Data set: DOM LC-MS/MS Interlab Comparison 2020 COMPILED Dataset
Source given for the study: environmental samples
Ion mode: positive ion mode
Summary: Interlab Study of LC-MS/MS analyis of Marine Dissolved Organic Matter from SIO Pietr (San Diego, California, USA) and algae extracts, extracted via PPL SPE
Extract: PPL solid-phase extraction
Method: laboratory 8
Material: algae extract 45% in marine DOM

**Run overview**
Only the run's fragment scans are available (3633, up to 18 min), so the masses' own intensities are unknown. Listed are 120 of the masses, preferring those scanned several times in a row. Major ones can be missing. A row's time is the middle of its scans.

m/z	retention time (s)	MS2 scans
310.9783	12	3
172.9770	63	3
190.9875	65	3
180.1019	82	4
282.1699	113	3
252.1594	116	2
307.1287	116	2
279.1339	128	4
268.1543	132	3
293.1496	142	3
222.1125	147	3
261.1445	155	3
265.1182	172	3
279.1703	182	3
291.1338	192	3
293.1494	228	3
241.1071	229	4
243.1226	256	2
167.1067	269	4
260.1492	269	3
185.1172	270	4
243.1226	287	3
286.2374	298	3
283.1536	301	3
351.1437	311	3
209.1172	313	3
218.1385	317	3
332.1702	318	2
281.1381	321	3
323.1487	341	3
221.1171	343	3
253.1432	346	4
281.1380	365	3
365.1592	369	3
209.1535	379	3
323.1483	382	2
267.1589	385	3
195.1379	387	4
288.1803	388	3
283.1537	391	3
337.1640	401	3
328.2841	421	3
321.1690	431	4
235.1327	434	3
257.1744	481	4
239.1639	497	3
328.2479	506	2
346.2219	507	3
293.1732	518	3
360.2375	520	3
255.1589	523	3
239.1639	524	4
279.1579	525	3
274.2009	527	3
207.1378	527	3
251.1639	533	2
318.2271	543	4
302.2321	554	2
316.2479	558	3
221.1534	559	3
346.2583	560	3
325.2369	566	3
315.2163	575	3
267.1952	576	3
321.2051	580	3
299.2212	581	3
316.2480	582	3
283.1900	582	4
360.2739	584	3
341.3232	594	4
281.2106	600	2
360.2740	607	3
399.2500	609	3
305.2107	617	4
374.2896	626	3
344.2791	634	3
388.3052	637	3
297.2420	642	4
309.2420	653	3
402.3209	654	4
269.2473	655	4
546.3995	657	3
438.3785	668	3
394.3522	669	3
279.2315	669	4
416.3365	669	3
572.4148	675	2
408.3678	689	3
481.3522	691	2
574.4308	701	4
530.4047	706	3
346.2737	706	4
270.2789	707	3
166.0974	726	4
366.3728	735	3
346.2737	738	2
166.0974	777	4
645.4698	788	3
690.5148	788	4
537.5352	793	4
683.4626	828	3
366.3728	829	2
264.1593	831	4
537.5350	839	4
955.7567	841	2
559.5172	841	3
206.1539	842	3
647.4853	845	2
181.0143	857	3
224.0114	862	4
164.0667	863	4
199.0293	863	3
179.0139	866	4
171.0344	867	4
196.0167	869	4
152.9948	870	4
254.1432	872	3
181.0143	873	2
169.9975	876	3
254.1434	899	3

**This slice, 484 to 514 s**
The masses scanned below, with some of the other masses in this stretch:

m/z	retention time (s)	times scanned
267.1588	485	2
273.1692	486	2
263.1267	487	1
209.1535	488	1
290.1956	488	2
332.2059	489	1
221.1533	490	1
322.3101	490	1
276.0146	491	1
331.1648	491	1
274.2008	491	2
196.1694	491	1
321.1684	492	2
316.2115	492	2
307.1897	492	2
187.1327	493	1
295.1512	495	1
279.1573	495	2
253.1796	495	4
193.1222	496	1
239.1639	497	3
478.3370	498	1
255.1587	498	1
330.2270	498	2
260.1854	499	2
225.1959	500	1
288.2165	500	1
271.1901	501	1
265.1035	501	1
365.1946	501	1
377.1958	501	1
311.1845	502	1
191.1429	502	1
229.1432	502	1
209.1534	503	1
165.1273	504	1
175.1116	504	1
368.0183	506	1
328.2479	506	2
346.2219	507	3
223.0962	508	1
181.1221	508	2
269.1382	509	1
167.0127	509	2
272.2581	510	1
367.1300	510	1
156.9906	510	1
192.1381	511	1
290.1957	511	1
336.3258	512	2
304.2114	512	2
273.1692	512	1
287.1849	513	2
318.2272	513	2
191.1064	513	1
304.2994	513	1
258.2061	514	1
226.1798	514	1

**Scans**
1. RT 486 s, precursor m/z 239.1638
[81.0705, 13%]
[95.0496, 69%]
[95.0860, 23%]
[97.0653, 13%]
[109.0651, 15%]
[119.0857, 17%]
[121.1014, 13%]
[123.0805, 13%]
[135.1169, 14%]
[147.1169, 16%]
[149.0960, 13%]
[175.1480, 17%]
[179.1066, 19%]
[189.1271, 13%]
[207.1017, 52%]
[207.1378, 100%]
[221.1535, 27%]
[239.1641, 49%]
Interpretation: Likely formula C14H22O3 ([M+H]+, ion C14H23O3+). Estimated probability 0.86.
Peak assignments:
  m/z 239.1641 C14H23O3+ precursor
  m/z 221.1535 C14H21O2+ (H2O lost)
  m/z 207.1378 C13H19O2+ (CH4O lost)
  m/z 189.1271 C13H17O+
  m/z 179.1066 C11H15O2+ (C3H8O lost)
  m/z 175.1480 C13H19+ (CH2O2 + H2O lost)
  m/z 149.0960 C10H13O+ (C4H10O2 lost)
  m/z 147.1169 C11H15+ (C3H8O3 lost)
  m/z 135.1169 C10H15+
  m/z 123.0805 C8H11O+
  m/z 121.1014 C9H13+
  m/z 119.0857 C9H11+
  m/z 109.0651 C7H9O+
  m/z 97.0653 C6H9O+
  m/z 95.0860 C7H11+
  m/z 95.0496 C6H7O+
  m/z 81.0705 C6H9+

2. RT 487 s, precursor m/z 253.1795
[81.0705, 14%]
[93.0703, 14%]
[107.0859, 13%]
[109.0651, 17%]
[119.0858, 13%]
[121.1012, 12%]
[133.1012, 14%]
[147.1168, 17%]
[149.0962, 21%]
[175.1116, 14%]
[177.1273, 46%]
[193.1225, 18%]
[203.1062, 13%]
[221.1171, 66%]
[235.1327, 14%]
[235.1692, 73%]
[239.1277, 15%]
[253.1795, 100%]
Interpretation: Likely formula C15H24O3 ([M+H]+, ion C15H25O3+). Estimated probability 0.84.
Peak assignments:
  m/z 253.1795 C15H25O3+ precursor
  m/z 235.1692 C15H23O2+ (H2O lost)
  m/z 193.1225 C12H17O2+ (C3H8O lost)
  m/z 177.1273 C12H17O+ (C3H8O2 lost)
  m/z 175.1116 C12H15O+
  m/z 149.0962 C10H13O+
  m/z 147.1168 C11H15+
  m/z 133.1012 C10H13+
  m/z 121.1012 C9H13+
  m/z 119.0858 C9H11+
  m/z 109.0651 C7H9O+
  m/z 107.0859 C8H11+
  m/z 93.0703 C7H9+
  m/z 81.0705 C6H9+

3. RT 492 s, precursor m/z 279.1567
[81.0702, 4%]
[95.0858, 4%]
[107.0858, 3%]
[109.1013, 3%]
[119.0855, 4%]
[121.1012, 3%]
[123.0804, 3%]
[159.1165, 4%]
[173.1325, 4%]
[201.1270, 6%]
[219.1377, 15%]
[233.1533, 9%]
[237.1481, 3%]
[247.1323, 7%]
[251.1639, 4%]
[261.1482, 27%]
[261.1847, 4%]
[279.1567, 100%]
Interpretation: Neutral losses: CH4O to 247.1323. Small ions: 121.1012 C9H13+, 109.1013 C8H13+, 107.0858 C8H11+, 95.0858 C7H11+, 81.0702 C6H9+.

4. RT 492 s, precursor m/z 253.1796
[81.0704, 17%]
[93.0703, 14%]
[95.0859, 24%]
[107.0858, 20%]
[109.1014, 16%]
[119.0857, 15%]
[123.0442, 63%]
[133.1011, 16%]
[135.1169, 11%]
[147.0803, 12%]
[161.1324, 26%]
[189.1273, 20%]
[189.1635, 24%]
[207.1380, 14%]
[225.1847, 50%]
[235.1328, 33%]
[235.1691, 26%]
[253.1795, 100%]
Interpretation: Likely formula C15H24O3 ([M+H]+, ion C15H25O3+). Estimated probability 0.84.
Peak assignments:
  m/z 253.1795 C15H25O3+ precursor
  m/z 235.1691 C15H23O2+ (H2O lost)
  m/z 225.1847 C14H25O2+ (CO lost)
  m/z 207.1380 C13H19O2+ (C2H6O lost)
  m/z 189.1635 C14H21+ (CH2O2 + H2O lost)
  m/z 189.1273 C13H17O+
  m/z 161.1324 C12H17+ (C3H8O3 lost)
  m/z 135.1169 C10H15+
  m/z 133.1011 C10H13+
  m/z 123.0442 C7H7O2+
  m/z 119.0857 C9H11+
  m/z 109.1014 C8H13+
  m/z 107.0858 C8H11+
  m/z 95.0859 C7H11+
  m/z 93.0703 C7H9+
  m/z 81.0704 C6H9+

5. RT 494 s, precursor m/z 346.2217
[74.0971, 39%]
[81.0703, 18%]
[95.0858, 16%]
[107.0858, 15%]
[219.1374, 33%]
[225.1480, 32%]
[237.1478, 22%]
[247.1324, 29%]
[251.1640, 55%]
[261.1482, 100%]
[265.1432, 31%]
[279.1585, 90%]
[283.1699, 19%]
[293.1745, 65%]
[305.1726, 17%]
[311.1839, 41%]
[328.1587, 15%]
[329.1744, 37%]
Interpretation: Tentative composition C17H32NO6+. Estimated probability 0.85.
Peak assignments:
  m/z 293.1745 C17H25O4+ (2 H2O + NH3 lost)
  m/z 279.1585 C16H23O4+
  m/z 265.1432 C15H21O4+
  m/z 261.1482 C16H21O3+
  m/z 251.1640 C15H23O3+
  m/z 247.1324 C15H19O3+
  m/z 225.1480 C13H21O3+
  m/z 107.0858 C8H11+
  m/z 95.0858 C7H11+
  m/z 81.0703 C6H9+
  m/z 74.0971 C4H12N+

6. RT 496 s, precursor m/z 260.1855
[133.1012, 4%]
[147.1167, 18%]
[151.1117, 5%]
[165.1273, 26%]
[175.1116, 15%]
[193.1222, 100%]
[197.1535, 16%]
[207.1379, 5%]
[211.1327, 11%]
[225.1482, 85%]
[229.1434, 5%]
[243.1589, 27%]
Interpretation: Ion formula C13H26NO4+; adduct and structure open. Estimated probability 1.00.
Peak assignments:
  m/z 243.1589 C13H23O4+ (NH3 lost)
  m/z 229.1434 C12H21O4+ (CH5N lost)
  m/z 225.1482 C13H21O3+ (H2O + NH3 lost)
  m/z 211.1327 C12H19O3+
  m/z 207.1379 C13H19O2+ (2 H2O + NH3 lost)
  m/z 197.1535 C12H21O2+ (CH5NO2 lost)
  m/z 193.1222 C12H17O2+
  m/z 175.1116 C12H15O+
  m/z 165.1273 C11H17O+
  m/z 151.1117 C10H15O+
  m/z 147.1167 C11H15+
  m/z 133.1012 C10H13+

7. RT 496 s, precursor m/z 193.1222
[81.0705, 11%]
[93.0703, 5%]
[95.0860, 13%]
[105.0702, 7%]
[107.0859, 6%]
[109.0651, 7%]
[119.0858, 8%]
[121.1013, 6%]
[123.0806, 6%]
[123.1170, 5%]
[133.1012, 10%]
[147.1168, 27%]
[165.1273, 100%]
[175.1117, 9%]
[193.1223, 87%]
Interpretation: Ion formula C12H17O2+; adduct and structure open. Estimated probability 1.00.
Peak assignments:
  m/z 193.1223 C12H17O2+ precursor
  m/z 175.1117 C12H15O+ (H2O lost)
  m/z 165.1273 C11H17O+ (CO lost)
  m/z 147.1168 C11H15+ (CH2O2 lost)
  m/z 133.1012 C10H13+ (C2H4O2 lost)
  m/z 123.1170 C9H15+ (C3H2O2 lost)
  m/z 123.0806 C8H11O+ (C4H6O lost)
  m/z 121.1013 C9H13+ (C3H4O2 lost)
  m/z 119.0858 C9H11+ (C3H6O2 lost)
  m/z 109.0651 C7H9O+ (C5H8O lost)
  m/z 107.0859 C8H11+ (C4H6O2 lost)
  m/z 105.0702 C8H9+ (C4H8O2 lost)
  m/z 95.0860 C7H11+ (C5H6O2 lost)
  m/z 93.0703 C7H9+
  m/z 81.0705 C6H9+

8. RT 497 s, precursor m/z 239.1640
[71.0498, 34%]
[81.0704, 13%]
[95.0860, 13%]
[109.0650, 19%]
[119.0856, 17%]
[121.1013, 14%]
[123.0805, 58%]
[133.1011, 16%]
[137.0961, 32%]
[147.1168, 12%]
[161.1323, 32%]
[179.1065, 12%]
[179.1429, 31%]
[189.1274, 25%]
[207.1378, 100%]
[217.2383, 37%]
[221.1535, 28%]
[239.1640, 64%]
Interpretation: Likely formula C14H22O3 ([M+H]+, ion C14H23O3+). Estimated probability 0.85.
Peak assignments:
  m/z 239.1640 C14H23O3+ precursor
  m/z 221.1535 C14H21O2+ (H2O lost)
  m/z 207.1378 C13H19O2+ (CH4O lost)
  m/z 189.1274 C13H17O+
  m/z 179.1429 C12H19O+ (C2H4O2 lost)
  m/z 179.1065 C11H15O2+ (C3H8O lost)
  m/z 161.1323 C12H17+ (C2H6O3 lost)
  m/z 147.1168 C11H15+ (C3H8O3 lost)
  m/z 137.0961 C9H13O+
  m/z 133.1011 C10H13+
  m/z 123.0805 C8H11O+
  m/z 121.1013 C9H13+
  m/z 119.0856 C9H11+
  m/z 109.0650 C7H9O+
  m/z 95.0860 C7H11+
  m/z 81.0704 C6H9+
  m/z 71.0498 C4H7O+

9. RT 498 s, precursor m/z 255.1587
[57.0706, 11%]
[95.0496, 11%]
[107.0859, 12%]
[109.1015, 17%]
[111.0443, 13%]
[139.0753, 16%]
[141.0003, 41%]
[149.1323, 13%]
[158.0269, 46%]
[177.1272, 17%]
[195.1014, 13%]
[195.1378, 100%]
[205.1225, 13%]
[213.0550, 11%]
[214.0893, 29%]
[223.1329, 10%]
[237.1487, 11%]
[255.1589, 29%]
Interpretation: Likely formula C14H22O4 ([M+H]+, ion C14H23O4+). Estimated probability 0.84.
Peak assignments:
  m/z 255.1589 C14H23O4+ precursor
  m/z 237.1487 C14H21O3+ (H2O lost)
  m/z 223.1329 C13H19O3+ (CH4O lost)
  m/z 205.1225 C13H17O2+
  m/z 195.1378 C12H19O2+ (C2H4O2 lost)
  m/z 195.1014 C11H15O3+ (C3H8O lost)
  m/z 177.1272 C12H17O+ (C2H6O3 lost)
  m/z 149.1323 C11H17+
  m/z 139.0753 C8H11O2+
  m/z 111.0443 C6H7O2+
  m/z 109.1015 C8H13+
  m/z 107.0859 C8H11+
  m/z 95.0496 C6H7O+
  m/z 57.0706 C4H9+

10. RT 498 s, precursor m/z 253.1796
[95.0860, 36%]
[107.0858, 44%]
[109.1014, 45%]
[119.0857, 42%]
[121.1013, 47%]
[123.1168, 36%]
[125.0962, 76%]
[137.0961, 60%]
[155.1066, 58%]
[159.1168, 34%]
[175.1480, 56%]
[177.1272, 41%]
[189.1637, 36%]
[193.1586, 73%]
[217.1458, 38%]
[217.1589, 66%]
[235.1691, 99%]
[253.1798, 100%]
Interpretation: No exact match. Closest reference: 5-hydroxyculmorin, CC1(C)C(O)CCC2(C)C3C(O)CC2(C)C(O)C31 ([M+H-H2O]+ 237.1849), shifted by +15.9949 (+O). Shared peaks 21, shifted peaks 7. That gives C15H25O3+. The link is tentative.
Peak assignments:
  m/z 253.1798 C15H25O3+ precursor
  m/z 235.1691 C15H23O2+ (H2O lost)
  m/z 217.1589 C15H21O+ (2 H2O lost)
  m/z 193.1586 C13H21O+ (C2H4O2 lost)
  m/z 177.1272 C12H17O+ (C3H8O2 lost)
  m/z 175.1480 C13H19+ (C2H6O3 lost)
  m/z 159.1168 C12H15+
  m/z 137.0961 C9H13O+
  m/z 125.0962 C8H13O+
  m/z 123.1168 C9H15+
  m/z 121.1013 C9H13+
  m/z 119.0857 C9H11+
  m/z 109.1014 C8H13+
  m/z 107.0858 C8H11+
  m/z 95.0860 C7H11+

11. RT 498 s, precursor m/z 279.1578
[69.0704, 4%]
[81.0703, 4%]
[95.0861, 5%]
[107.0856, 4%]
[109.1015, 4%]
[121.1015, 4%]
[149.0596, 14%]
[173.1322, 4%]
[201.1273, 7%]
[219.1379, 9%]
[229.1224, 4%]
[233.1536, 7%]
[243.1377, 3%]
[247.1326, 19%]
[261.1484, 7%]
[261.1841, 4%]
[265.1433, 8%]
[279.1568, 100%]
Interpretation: Neutral losses: H2O to 261.1484, CH4O to 247.1326, CH2O2 to 233.1536, C2H4O2 to 219.1379. Tentative formulas, best first: C16H23O4+ 0.89. Under C16H23O4+: assigned product ions: 265.1433 C15H21O4+, 261.1484 C16H21O3+, 247.1326 C15H19O3+, 243.1377 C16H19O2+, 233.1536 C15H21O2+, 229.1224 C15H17O2+, 219.1379 C14H19O2+, 201.1273 C14H17O+, 173.1322 C13H17+, 149.0596 C9H9O2+, 121.1015 C9H13+, 109.1015 C8H13+, 107.0856 C8H11+, 95.0861 C7H11+, 81.0703 C6H9+, 69.0704 C5H9+.

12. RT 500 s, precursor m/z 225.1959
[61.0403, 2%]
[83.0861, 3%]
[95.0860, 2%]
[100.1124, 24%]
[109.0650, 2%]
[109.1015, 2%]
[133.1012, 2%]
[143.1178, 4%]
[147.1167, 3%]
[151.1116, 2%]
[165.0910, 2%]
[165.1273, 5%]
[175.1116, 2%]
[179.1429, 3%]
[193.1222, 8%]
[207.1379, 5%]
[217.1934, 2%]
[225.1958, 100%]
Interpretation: [M+H]+ of C13H24N2O; best candidate, uncertain: Dicyclohexylurea, O=C(NC1CCCCC1)NC1CCCCC1. Estimated probability 0.69.
Candidates for C13H24N2O [M+H]+, with the chance of each:
  0.69 Dicyclohexylurea, O=C(NC1CCCCC1)NC1CCCCC1
  0.31 not listed
Peak assignments:
  m/z 225.1958 C13H25N2O+ precursor
  m/z 179.1429 C12H19O+ (CH6N2 lost)
  m/z 165.1273 C11H17O+ (C2H8N2 lost)
  m/z 151.1116 C10H15O+ (C3H10N2 lost)
  m/z 147.1167 C11H15+
  m/z 143.1178 C7H15N2O+ (C6H10 lost)
  m/z 133.1012 C10H13+
  m/z 109.1015 C8H13+
  m/z 109.0650 C7H9O+
  m/z 100.1124 C6H14N+
  m/z 95.0860 C7H11+
  m/z 83.0861 C6H11+

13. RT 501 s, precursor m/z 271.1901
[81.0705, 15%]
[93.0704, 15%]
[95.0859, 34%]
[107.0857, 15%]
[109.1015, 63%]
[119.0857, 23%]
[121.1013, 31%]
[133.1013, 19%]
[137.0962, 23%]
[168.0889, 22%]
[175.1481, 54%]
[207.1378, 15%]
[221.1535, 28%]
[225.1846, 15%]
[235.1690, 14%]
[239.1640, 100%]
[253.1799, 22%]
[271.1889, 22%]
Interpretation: Likely formula C15H26O4 ([M+H]+, ion C15H27O4+). Estimated probability 0.91.
Peak assignments:
  m/z 271.1889 C15H27O4+ precursor
  m/z 253.1799 C15H25O3+ (H2O lost)
  m/z 239.1640 C14H23O3+ (CH4O lost)
  m/z 235.1690 C15H23O2+ (2 H2O lost)
  m/z 225.1846 C14H25O2+ (CH2O2 lost)
  m/z 221.1535 C14H21O2+
  m/z 207.1378 C13H19O2+
  m/z 175.1481 C13H19+
  m/z 137.0962 C9H13O+
  m/z 133.1013 C10H13+
  m/z 121.1013 C9H13+
  m/z 119.0857 C9H11+
  m/z 109.1015 C8H13+
  m/z 107.0857 C8H11+
  m/z 95.0859 C7H11+
  m/z 93.0704 C7H9+
  m/z 81.0705 C6H9+

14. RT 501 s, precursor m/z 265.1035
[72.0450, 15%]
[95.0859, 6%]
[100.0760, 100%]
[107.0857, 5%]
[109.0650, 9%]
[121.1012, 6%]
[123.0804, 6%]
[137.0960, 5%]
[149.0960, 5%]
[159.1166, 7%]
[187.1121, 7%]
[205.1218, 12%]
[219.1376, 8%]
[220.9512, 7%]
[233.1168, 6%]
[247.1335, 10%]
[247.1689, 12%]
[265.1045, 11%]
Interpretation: Tentative composition C12H18NaO5+. This ion alone may not settle the call. Some main peaks are unassigned, so the spectrum may be mixed.

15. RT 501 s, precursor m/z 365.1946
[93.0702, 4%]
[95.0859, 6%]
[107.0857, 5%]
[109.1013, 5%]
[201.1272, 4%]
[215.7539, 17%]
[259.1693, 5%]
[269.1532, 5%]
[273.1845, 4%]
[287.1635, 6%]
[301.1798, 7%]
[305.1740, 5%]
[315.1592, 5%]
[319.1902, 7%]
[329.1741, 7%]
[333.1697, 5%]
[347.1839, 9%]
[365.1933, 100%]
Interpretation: Neutral losses: CH4O to 333.1697, 2 H2O to 329.1741, CH2O2 to 319.1902, CH2O2 + H2O to 301.1798. Small ions: 109.1013 C8H13+, 107.0857 C8H11+, 95.0859 C7H11+, 93.0702 C7H9+.

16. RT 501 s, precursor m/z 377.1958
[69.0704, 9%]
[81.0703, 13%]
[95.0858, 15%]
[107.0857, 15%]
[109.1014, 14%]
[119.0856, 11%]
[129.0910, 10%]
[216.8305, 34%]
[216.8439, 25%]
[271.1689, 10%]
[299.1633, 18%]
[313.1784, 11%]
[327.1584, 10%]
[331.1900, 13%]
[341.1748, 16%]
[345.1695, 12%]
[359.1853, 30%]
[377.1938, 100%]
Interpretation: Neutral losses: H2O to 359.1853, CH4O to 345.1695, 2 H2O to 341.1748. Small ions: 129.0910 C7H13O2+, 119.0856 C9H11+, 109.1014 C8H13+, 107.0857 C8H11+, 95.0858 C7H11+, 81.0703 C6H9+, 69.0704 C5H9+.

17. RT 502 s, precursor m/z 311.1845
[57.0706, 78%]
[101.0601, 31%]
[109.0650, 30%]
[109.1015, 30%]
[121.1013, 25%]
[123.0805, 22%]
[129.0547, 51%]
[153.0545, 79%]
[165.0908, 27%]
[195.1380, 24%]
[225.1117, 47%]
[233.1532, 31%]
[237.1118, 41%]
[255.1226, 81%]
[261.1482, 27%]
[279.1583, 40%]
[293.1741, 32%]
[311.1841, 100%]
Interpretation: Ion formula C17H27O5+; adduct and structure open. Estimated probability 0.99.
Peak assignments:
  m/z 311.1841 C17H27O5+ precursor
  m/z 293.1741 C17H25O4+ (H2O lost)
  m/z 261.1482 C16H21O3+
  m/z 255.1226 C13H19O5+ (C4H8 lost)
  m/z 237.1118 C13H17O4+ (C4H10O lost)
  m/z 233.1532 C15H21O2+ (C2H6O3 lost)
  m/z 225.1117 C12H17O4+ (C5H10O lost)
  m/z 195.1380 C12H19O2+
  m/z 165.0908 C10H13O2+
  m/z 153.0545 C8H9O3+
  m/z 129.0547 C6H9O3+
  m/z 123.0805 C8H11O+
  m/z 121.1013 C9H13+
  m/z 109.1015 C8H13+
  m/z 109.0650 C7H9O+
  m/z 101.0601 C5H9O2+
  m/z 57.0706 C4H9+

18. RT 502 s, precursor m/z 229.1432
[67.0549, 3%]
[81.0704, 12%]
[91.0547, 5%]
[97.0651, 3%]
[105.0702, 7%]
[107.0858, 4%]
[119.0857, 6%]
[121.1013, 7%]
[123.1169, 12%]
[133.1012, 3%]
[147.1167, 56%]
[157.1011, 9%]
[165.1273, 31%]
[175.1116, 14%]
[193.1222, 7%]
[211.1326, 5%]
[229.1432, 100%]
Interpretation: Tentative: FA 12:2;O2 (C12H20O4, [M+H]+).
Peak assignments:
  m/z 229.1432 C12H21O4+ precursor
  m/z 193.1222 C12H17O2+ (2 H2O lost)
  m/z 175.1116 C12H15O+ (3 H2O lost)
  m/z 165.1273 C11H17O+ (CH2O2 + H2O lost)
  m/z 157.1011 C12H13+
  m/z 147.1167 C11H15+
  m/z 133.1012 C10H13+
  m/z 123.1169 C9H15+
  m/z 121.1013 C9H13+
  m/z 119.0857 C9H11+
  m/z 107.0858 C8H11+
  m/z 105.0702 C8H9+
  m/z 97.0651 C6H9O+
  m/z 91.0547 C7H7+
  m/z 81.0704 C6H9+
  m/z 67.0549 C5H7+

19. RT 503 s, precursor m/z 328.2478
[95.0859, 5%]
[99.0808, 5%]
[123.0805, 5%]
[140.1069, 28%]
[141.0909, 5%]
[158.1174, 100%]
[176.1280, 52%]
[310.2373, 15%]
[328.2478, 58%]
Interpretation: [M+H]+ of C18H33NO4; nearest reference C1CCCCC(=O)NC(CC(C)C)C(O)CC(=O)OC(C)CC1, or a close isomer.
Peak assignments:
  m/z 328.2478 C18H34NO4+ precursor
  m/z 310.2373 C18H32NO3+ (H2O lost)
  m/z 176.1280 C8H18NO3+
  m/z 158.1174 C8H16NO2+
  m/z 140.1069 C8H14NO+
  m/z 123.0805 C8H11O+

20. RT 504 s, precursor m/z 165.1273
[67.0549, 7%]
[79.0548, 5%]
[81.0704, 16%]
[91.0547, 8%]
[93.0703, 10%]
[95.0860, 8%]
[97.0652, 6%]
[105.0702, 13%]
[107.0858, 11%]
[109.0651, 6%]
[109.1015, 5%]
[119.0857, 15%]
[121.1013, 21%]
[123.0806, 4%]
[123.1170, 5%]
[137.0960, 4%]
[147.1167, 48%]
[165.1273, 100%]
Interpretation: Ion formula C11H17O+; adduct and structure open. Estimated probability 1.00. Class: Organooxygen compounds. May be an in-source fragment.
Peak assignments:
  m/z 165.1273 C11H17O+ precursor
  m/z 147.1167 C11H15+ (H2O lost)
  m/z 137.0960 C9H13O+ (C2H4 lost)
  m/z 123.1170 C9H15+ (C2H2O lost)
  m/z 123.0806 C8H11O+ (C3H6 lost)
  m/z 121.1013 C9H13+ (C2H4O lost)
  m/z 119.0857 C9H11+ (C2H6O lost)
  m/z 109.1015 C8H13+ (C3H4O lost)
  m/z 109.0651 C7H9O+ (C4H8 lost)
  m/z 107.0858 C8H11+ (C3H6O lost)
  m/z 105.0702 C8H9+ (C3H8O lost)
  m/z 97.0652 C6H9O+ (C5H8 lost)
  m/z 95.0860 C7H11+ (C4H6O lost)
  m/z 93.0703 C7H9+ (C4H8O lost)
  m/z 91.0547 C7H7+ (C4H10O lost)
  m/z 81.0704 C6H9+ (C5H8O lost)
  m/z 79.0548 C6H7+ (C5H10O lost)
  m/z 67.0549 C5H7+ (C6H10O lost)

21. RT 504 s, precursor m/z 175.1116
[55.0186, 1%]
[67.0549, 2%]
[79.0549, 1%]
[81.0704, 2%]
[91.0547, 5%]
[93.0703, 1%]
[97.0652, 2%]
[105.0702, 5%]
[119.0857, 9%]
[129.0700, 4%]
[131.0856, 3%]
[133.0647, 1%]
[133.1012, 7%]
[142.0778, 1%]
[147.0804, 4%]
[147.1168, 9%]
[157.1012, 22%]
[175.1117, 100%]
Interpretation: Ion formula C12H15O+; adduct and structure open. May be an in-source fragment. Estimated probability 1.00.
Peak assignments:
  m/z 175.1117 C12H15O+ precursor
  m/z 157.1012 C12H13+ (H2O lost)
  m/z 147.1168 C11H15+ (CO lost)
  m/z 147.0804 C10H11O+ (C2H4 lost)
  m/z 133.1012 C10H13+ (C2H2O lost)
  m/z 133.0647 C9H9O+ (C3H6 lost)
  m/z 131.0856 C10H11+ (C2H4O lost)
  m/z 129.0700 C10H9+ (C2H6O lost)
  m/z 119.0857 C9H11+ (C3H4O lost)
  m/z 105.0702 C8H9+ (C4H6O lost)
  m/z 97.0652 C6H9O+ (C6H6 lost)
  m/z 93.0703 C7H9+ (C5H6O lost)
  m/z 91.0547 C7H7+ (C5H8O lost)
  m/z 81.0704 C6H9+ (C6H6O lost)
  m/z 79.0549 C6H7+ (C6H8O lost)
  m/z 67.0549 C5H7+
  m/z 55.0186 C3H3O+

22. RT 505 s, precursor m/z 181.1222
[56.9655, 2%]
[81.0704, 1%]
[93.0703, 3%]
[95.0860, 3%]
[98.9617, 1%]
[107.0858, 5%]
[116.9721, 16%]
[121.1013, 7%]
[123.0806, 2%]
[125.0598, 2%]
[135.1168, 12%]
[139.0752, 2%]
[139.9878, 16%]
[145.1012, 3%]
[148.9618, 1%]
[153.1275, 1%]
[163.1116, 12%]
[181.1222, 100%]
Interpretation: [M+H]+ of C11H16O2; best candidate, uncertain: Dihydroactinidiolide, CC1(C)CCCC2(C)OC(=O)C=C12. Estimated probability 0.67.
Candidates for C11H16O2 [M+H]+, with the chance of each:
  0.67 Dihydroactinidiolide, CC1(C)CCCC2(C)OC(=O)C=C12
  0.33 not listed
Peak assignments:
  m/z 181.1222 C11H17O2+ precursor
  m/z 163.1116 C11H15O+ (H2O lost)
  m/z 153.1275 C10H17O+ (CO lost)
  m/z 145.1012 C11H13+ (2 H2O lost)
  m/z 139.0752 C8H11O2+ (C3H6 lost)
  m/z 135.1168 C10H15+ (CH2O2 lost)
  m/z 125.0598 C7H9O2+ (C4H8 lost)
  m/z 123.0806 C8H11O+ (C3H6O lost)
  m/z 121.1013 C9H13+ (C2H4O2 lost)
  m/z 107.0858 C8H11+ (C3H6O2 lost)
  m/z 95.0860 C7H11+ (C4H6O2 lost)
  m/z 93.0703 C7H9+ (C4H8O2 lost)
  m/z 81.0704 C6H9+

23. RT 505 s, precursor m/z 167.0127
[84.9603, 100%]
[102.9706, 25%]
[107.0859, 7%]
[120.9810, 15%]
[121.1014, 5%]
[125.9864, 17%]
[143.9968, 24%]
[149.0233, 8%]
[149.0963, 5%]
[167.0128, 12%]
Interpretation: Reads as inorganic or metal-containing ion. Estimated probability 0.80.

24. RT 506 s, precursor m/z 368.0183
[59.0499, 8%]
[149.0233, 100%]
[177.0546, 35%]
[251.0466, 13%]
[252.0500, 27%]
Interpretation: Small ions: 59.0499 C3H7O+.

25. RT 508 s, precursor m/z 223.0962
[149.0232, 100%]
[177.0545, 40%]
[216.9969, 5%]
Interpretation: Tentatively Diethyl phthalate, CCOC(=O)c1ccccc1C(=O)OCC or a related isomer (C12H14O4, [M+H]+). Estimated probability 0.59.
Candidates for C12H14O4 [M+H]+, with the chance of each:
  0.23 Diethyl phthalate, CCOC(=O)c1ccccc1C(=O)OCC
  0.77 not listed
Peak assignments:
  m/z 177.0545 C10H9O3+ (C2H6O lost)
  m/z 149.0232 C8H5O3+ (C4H10O lost)

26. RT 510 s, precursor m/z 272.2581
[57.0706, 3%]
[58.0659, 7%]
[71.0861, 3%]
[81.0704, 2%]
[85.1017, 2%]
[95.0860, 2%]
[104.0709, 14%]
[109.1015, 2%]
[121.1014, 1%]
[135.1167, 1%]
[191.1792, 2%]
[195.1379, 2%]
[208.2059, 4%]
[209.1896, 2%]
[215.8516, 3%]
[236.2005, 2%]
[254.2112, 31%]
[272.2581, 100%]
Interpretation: Ion formula C16H34NO2+; adduct and structure open.

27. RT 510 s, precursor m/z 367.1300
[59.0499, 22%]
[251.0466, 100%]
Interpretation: Likely formula C18H23O6P ([M+H]+, ion C18H24O6P+). Estimated probability 0.94. Class: Organic phosphoric acids and derivatives.
Peak assignments:
  m/z 251.0466 C12H12O4P+
  m/z 59.0499 C3H7O+

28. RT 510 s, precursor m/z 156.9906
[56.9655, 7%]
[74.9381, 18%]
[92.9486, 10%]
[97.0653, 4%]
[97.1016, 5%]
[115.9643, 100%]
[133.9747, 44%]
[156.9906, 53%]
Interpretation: Reads as inorganic or metal-containing ion. Estimated probability 0.80.

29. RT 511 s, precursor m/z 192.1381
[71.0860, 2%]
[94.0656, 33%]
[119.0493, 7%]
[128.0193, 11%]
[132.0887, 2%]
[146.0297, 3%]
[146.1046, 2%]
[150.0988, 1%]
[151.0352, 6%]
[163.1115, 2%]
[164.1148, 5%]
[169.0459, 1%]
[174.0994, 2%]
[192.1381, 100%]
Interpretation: Likely formula C12H17NO ([M+H]+, ion C12H18NO+). Estimated probability 0.96.
Peak assignments:
  m/z 192.1381 C12H18NO+ precursor
  m/z 163.1115 C11H15O+ (CH3N lost)
  m/z 119.0493 C8H7O+ (C4H11N lost)
  m/z 94.0656 C6H8N+ (C6H10O lost)
  m/z 71.0860 C5H11+

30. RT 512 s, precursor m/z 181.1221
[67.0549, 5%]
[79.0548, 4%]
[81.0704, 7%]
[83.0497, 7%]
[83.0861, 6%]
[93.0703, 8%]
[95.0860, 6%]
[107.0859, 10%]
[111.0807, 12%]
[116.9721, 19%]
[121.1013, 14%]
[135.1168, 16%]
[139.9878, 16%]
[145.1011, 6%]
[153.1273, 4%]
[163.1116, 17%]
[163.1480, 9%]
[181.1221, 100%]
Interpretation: Likely formula C11H16O2 ([M+H]+, ion C11H17O2+). Estimated probability 0.74.
Candidates for C11H16O2 [M+H]+, with the chance of each:
  0.19 Dihydroactinidiolide, CC1(C)CCCC2(C)OC(=O)C=C12
  0.81 not listed
Peak assignments:
  m/z 181.1221 C11H17O2+ precursor
  m/z 163.1116 C11H15O+ (H2O lost)
  m/z 153.1273 C10H17O+ (CO lost)
  m/z 145.1011 C11H13+ (2 H2O lost)
  m/z 135.1168 C10H15+ (CH2O2 lost)
  m/z 121.1013 C9H13+ (C2H4O2 lost)
  m/z 111.0807 C7H11O+ (C4H6O lost)
  m/z 107.0859 C8H11+ (C3H6O2 lost)
  m/z 95.0860 C7H11+ (C4H6O2 lost)
  m/z 93.0703 C7H9+ (C4H8O2 lost)
  m/z 83.0861 C6H11+ (C5H6O2 lost)
  m/z 83.0497 C5H7O+ (C6H10O lost)
  m/z 81.0704 C6H9+
  m/z 79.0548 C6H7+
  m/z 67.0549 C5H7+

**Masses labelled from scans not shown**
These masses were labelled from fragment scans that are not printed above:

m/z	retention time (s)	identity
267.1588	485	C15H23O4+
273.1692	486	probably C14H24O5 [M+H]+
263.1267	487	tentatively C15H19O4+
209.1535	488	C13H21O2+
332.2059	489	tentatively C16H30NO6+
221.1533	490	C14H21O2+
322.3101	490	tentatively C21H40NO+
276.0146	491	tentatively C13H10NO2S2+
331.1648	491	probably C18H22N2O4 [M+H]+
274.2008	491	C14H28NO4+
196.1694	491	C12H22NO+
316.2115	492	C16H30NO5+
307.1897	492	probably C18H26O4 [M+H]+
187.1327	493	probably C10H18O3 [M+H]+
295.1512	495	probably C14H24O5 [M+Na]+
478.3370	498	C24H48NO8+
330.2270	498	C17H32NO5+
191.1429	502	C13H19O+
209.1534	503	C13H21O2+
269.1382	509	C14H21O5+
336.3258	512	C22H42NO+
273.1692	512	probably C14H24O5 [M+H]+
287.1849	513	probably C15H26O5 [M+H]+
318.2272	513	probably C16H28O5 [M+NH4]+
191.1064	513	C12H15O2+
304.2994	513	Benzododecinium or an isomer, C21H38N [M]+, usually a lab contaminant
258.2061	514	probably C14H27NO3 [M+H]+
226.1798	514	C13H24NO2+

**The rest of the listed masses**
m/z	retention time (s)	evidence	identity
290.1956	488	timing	probably [M+NH4]+ of the molecule that gives 273.1692 (C14H24O5)
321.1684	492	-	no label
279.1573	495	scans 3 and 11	no label
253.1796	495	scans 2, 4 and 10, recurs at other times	probably C15H24O3 [M+H]+ (perhaps background, or a peak's tail)
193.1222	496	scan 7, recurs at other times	C12H17O2+ (perhaps background, or a peak's tail)
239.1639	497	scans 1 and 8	probably C14H22O3 [M+H]+
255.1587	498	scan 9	probably C14H22O4 [M+H]+
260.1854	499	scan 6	C13H26NO4+
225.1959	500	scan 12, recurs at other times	tentatively Dicyclohexylurea, C13H24N2O [M+H]+, usually a lab contaminant (perhaps background, or a peak's tail)
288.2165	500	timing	probably [M+NH4]+ of the molecule that gives 271.1901 (C15H26O4)
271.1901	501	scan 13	probably C15H26O4 [M+H]+
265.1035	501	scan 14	tentatively C12H18NaO5+ (the spectrum may be mixed)
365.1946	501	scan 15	no label
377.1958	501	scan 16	no label
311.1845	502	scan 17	C17H27O5+
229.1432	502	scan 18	tentatively FA 12:2;O2 or an isomer, C12H20O4 [M+H]+
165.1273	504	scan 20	C11H17O+
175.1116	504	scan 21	C12H15O+
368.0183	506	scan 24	no label
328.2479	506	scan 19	tentatively CC(C)CC1NC(=O)CCCCCCCC(C)OC(=O)CC1O or an isomer, C18H33NO4 [M+H]+
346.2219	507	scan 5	tentatively C17H32NO6+
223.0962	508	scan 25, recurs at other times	tentatively Diethyl phthalate or an isomer, C12H14O4 [M+H]+, usually a lab contaminant (perhaps background, or a peak's tail)
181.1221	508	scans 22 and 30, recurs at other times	tentatively Dihydroactinidiolide, C11H16O2 [M+H]+ (perhaps background, or a peak's tail)
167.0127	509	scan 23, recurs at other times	probably an inorganic or metal-containing ion (perhaps background, or a peak's tail)
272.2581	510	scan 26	probably C16H34NO2+
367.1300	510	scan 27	probably C18H23O6P [M+H]+
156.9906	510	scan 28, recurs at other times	probably an inorganic or metal-containing ion (perhaps background, or a peak's tail)
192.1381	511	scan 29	probably C12H17NO [M+H]+
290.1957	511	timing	probably [M+NH4]+ of the molecule that gives 273.1692 (C14H24O5)
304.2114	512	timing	probably [M+NH4]+ of the molecule that gives 287.1849 (C15H26O5)

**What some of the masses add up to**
- At 486 s, 2 masses probably come from one molecule, C14H24O5: 273.1692 [M+H]+ and 290.1956 [M+NH4]+.
- At 501 s, 2 masses probably come from one molecule, C15H26O4: 271.1901 [M+H]+ and 288.2165 [M+NH4]+.
- At 512 s, 2 masses probably come from one molecule, C14H24O5: 273.1692 [M+H]+ and 290.1957 [M+NH4]+.
- At 513 s, 2 masses probably come from one molecule, C15H26O5: 287.1849 [M+H]+ and 304.2114 [M+NH4]+.